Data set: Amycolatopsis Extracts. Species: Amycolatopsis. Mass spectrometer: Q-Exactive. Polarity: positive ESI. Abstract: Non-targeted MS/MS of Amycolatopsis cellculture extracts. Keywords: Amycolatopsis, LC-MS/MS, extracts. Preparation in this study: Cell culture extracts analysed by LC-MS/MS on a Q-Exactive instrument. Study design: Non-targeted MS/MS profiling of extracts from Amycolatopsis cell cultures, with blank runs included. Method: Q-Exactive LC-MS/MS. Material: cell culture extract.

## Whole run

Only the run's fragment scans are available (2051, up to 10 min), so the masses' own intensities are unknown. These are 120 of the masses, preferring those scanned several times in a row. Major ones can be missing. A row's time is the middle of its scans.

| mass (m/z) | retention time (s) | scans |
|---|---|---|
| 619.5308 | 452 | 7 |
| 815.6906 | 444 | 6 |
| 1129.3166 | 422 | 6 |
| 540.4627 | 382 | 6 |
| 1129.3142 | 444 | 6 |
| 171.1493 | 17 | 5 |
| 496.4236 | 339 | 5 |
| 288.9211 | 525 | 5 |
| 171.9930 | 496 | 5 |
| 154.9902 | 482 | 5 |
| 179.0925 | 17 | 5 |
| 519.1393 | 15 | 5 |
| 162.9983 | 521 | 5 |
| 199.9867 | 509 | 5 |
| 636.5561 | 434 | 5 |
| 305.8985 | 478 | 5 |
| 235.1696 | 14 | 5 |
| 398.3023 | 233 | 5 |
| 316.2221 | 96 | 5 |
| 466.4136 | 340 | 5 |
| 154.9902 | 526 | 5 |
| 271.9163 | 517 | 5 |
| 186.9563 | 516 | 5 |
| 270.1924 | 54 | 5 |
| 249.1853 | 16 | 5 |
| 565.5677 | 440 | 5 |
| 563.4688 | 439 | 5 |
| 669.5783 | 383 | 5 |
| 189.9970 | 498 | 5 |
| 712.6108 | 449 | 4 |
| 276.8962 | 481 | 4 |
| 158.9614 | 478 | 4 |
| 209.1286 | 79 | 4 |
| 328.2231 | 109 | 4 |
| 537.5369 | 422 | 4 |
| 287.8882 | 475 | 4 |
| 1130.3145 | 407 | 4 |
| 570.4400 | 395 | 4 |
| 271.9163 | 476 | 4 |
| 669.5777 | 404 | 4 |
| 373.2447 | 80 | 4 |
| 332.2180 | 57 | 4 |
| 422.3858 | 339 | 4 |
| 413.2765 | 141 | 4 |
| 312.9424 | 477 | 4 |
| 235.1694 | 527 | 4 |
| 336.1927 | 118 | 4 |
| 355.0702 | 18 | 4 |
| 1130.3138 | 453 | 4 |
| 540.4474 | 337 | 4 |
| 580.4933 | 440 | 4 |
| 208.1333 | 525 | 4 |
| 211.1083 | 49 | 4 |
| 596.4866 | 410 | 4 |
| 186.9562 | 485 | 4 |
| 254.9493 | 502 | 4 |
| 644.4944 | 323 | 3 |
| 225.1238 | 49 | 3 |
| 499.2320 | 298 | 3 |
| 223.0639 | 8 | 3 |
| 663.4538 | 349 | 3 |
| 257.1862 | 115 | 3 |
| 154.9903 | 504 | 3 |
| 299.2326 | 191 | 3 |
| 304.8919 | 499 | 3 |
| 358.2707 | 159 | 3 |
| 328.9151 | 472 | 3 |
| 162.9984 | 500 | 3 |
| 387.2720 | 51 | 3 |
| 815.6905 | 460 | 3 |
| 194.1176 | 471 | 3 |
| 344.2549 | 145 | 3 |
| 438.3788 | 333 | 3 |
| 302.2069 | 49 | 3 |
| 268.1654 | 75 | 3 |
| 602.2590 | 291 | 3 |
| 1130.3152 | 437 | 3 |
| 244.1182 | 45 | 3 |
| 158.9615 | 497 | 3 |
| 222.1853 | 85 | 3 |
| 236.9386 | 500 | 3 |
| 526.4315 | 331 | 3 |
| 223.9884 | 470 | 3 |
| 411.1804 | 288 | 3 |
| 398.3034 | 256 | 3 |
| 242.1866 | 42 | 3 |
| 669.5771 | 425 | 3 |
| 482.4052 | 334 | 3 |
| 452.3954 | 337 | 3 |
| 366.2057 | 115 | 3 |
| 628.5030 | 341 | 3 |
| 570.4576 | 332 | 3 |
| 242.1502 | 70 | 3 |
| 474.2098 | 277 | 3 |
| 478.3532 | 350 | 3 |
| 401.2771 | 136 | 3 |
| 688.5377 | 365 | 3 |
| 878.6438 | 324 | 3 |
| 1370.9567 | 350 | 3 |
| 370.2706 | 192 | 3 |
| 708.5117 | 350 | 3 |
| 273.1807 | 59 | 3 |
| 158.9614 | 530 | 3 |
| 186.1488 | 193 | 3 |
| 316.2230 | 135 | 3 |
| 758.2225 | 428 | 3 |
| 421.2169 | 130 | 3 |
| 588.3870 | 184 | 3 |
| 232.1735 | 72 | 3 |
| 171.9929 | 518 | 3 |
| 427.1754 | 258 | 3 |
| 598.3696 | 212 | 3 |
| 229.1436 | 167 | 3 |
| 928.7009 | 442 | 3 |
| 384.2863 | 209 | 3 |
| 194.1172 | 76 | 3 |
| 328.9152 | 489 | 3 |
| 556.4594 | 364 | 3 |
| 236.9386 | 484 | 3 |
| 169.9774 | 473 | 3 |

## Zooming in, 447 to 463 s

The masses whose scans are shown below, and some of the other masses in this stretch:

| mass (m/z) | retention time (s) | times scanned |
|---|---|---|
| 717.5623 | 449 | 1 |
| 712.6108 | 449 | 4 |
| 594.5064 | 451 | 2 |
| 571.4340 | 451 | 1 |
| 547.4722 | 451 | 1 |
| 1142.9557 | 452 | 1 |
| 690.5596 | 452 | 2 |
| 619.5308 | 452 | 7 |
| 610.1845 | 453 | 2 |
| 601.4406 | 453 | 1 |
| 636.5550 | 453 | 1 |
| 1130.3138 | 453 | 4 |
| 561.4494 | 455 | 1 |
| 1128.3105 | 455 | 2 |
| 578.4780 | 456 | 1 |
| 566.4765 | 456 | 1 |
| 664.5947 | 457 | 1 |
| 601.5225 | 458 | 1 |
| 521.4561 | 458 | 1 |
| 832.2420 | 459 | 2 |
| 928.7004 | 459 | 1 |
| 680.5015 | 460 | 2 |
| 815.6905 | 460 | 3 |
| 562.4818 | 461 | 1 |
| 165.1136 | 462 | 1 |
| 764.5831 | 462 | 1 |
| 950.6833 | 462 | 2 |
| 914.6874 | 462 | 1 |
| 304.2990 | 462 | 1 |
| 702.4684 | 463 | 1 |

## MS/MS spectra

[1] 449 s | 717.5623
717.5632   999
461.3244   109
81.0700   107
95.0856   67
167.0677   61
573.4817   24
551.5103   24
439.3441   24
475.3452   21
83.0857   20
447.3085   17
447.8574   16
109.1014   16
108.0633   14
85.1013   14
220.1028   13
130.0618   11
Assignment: Peaks explained: 461.3244 C26H46NaO5+, 81.0700 C6H9+. Tentative composition C42H78NaO7+. Confidence 0.65.

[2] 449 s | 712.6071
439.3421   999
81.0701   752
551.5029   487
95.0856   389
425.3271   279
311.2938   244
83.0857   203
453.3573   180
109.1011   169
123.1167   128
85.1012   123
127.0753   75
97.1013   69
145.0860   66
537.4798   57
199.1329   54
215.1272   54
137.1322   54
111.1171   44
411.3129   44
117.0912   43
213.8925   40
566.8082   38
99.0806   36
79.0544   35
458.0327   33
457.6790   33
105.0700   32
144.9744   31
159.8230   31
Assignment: Peaks explained: 551.5029 C35H67O4+, 439.3421 C26H47O5+, 81.0701 C6H9+. Tentative composition C42H82NO7+.

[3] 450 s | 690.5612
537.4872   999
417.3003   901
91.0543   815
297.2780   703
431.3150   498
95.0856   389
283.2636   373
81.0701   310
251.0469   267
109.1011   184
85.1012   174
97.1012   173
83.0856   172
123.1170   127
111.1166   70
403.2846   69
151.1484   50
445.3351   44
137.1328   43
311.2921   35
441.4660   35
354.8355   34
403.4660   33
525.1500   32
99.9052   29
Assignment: By mass alone: 109.1011 C8H13+, 95.0856 C7H11+, 91.0543 C7H7+, 85.1012 C6H13+, 81.0701 C6H9+. Often a marker: 91.0543 (benzyl or tropylium); isomers are possible. No formula scored well. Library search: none.

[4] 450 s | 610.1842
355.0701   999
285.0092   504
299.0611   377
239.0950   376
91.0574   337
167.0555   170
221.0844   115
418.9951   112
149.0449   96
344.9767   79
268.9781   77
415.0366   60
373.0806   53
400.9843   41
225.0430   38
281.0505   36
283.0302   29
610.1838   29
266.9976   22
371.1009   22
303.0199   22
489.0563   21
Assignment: Reads as siloxane background ion. Confidence 0.95.

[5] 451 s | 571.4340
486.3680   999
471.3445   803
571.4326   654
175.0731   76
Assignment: Tentative composition C34H60NaO5+. Another ion of the same compound would help confirm this. Confidence 0.67.

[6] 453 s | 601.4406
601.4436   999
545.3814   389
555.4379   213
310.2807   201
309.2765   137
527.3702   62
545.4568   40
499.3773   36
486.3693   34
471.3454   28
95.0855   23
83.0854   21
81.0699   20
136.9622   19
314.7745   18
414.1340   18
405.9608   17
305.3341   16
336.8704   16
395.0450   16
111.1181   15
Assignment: By mass alone: 95.0855 C7H11+, 83.0854 C6H11+, 81.0699 C6H9+. No formula scored well. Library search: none.

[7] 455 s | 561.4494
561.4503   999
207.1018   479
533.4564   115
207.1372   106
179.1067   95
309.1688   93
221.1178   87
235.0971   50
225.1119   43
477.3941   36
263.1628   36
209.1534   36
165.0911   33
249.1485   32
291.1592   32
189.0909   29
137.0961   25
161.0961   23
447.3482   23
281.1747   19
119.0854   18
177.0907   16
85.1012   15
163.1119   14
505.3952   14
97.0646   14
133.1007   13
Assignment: Losses from the precursor: CO to 533.4564. Tentative composition C33H62NaO5+.

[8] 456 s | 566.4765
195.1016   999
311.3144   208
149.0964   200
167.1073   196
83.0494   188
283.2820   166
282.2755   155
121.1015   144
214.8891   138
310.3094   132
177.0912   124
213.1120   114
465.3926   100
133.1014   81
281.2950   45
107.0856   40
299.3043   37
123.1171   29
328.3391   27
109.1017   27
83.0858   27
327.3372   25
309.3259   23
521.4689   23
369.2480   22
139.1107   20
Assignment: Fragment formulas: 195.1016 C11H15O3+, 167.1073 C10H15O2+, 149.0964 C10H13O+. Tentative composition C34H64NO5+. Confidence 0.71.

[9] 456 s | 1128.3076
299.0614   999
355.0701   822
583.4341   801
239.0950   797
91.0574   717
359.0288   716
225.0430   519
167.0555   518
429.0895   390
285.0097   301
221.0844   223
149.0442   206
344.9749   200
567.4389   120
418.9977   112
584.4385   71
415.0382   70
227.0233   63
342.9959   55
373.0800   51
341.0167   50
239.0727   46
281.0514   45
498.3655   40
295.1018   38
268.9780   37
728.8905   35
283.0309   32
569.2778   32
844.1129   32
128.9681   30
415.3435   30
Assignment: Reads as siloxane background ion. Confidence 0.95.

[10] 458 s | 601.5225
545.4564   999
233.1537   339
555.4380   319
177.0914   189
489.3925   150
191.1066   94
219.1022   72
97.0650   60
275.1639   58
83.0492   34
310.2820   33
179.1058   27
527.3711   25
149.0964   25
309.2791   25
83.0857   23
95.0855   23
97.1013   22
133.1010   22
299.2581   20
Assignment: Tentative composition C39H69O4+. Another ion of the same compound would help confirm this. Confidence 0.62.

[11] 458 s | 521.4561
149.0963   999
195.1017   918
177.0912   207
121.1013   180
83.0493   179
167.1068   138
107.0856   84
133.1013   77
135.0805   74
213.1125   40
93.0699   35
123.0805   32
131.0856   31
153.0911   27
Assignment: Peaks explained: 195.1017 C11H15O3+, 149.0963 C10H13O+. Tentative composition C33H61O4+. Confidence 0.65.

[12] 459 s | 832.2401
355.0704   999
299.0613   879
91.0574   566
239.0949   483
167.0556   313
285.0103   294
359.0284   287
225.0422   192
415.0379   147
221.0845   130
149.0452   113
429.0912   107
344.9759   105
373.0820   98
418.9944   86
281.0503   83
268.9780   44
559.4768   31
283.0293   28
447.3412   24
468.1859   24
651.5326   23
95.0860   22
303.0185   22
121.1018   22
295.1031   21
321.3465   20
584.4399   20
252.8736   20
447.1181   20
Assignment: Reads as siloxane background ion. Confidence 0.95.

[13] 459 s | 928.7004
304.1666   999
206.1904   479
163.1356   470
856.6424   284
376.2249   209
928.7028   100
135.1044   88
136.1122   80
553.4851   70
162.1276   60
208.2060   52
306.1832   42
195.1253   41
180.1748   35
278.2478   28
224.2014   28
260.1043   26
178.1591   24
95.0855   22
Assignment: By mass alone: 162.1276 C11H16N+, 136.1122 C9H14N+. No formula scored well. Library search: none.

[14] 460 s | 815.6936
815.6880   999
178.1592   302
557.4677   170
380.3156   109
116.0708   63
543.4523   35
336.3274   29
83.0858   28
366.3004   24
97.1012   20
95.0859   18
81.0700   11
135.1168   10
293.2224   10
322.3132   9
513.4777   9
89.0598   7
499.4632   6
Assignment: By mass alone: 116.0708 C5H10NO2+, 97.1012 C7H13+, 95.0859 C7H11+, 83.0858 C6H11+. No formula scored well. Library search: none.

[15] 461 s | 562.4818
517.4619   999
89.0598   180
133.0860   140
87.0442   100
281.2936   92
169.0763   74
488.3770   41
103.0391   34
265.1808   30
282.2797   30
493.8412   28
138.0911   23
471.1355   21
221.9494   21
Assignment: Losses from the precursor: CH3NO to 517.4619. By mass alone: 89.0598 C4H9O2+, 87.0442 C4H7O2+. Often a marker: 89.0598 (polyethylene glycol unit); isomers are possible. No formula scored well. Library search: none.

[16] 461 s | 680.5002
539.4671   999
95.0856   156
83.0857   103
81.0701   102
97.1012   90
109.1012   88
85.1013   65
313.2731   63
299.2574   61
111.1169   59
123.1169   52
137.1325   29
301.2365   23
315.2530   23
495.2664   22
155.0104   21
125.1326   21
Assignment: Tentative formulas, best first: C39H71NO6P+, score 0.51. Assuming C39H71NO6P+: fragment formulas: 95.0856 C7H11+, 83.0857 C6H11+, 81.0701 C6H9+. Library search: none.

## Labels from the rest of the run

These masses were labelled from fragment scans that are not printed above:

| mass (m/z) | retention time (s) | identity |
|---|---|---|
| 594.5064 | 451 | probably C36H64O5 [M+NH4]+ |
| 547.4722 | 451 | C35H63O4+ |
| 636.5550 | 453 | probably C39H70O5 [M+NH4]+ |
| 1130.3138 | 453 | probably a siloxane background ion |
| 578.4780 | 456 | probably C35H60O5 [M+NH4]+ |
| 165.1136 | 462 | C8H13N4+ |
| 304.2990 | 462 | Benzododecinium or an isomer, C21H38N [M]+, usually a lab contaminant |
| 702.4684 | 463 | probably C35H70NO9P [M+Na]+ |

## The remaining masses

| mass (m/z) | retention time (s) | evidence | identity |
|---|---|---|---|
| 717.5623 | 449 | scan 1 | tentatively C42H78NaO7+ |
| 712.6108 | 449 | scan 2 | tentatively C42H82NO7+ |
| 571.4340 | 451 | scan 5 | tentatively C34H60NaO5+ |
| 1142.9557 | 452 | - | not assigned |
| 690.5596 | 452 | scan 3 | not assigned |
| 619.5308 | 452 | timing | probably [M+H]+ of the molecule that gives 636.5550 (C39H70O5) |
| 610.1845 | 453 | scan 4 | probably a siloxane background ion |
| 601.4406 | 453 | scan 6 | not assigned |
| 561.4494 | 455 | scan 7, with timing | tentatively C33H62NaO5+, though it may just be [M+H]+ of the molecule that gives 578.4780 (C35H60O5) |
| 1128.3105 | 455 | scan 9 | probably a siloxane background ion |
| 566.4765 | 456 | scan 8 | tentatively C34H64NO5+ |
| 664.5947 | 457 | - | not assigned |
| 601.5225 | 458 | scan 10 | tentatively C39H69O4+ |
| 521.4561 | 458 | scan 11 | tentatively C33H61O4+ |
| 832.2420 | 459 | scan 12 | probably a siloxane background ion |
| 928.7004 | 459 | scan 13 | not assigned |
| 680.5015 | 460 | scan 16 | not assigned |
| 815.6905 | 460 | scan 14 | not assigned |
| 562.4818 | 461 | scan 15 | not assigned |
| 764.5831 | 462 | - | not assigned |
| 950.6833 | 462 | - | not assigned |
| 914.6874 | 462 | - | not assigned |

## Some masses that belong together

- At 453 s, 2 masses probably come from one molecule, C39H70O5: 636.5550 [M+NH4]+ and 619.5308 [M+H]+.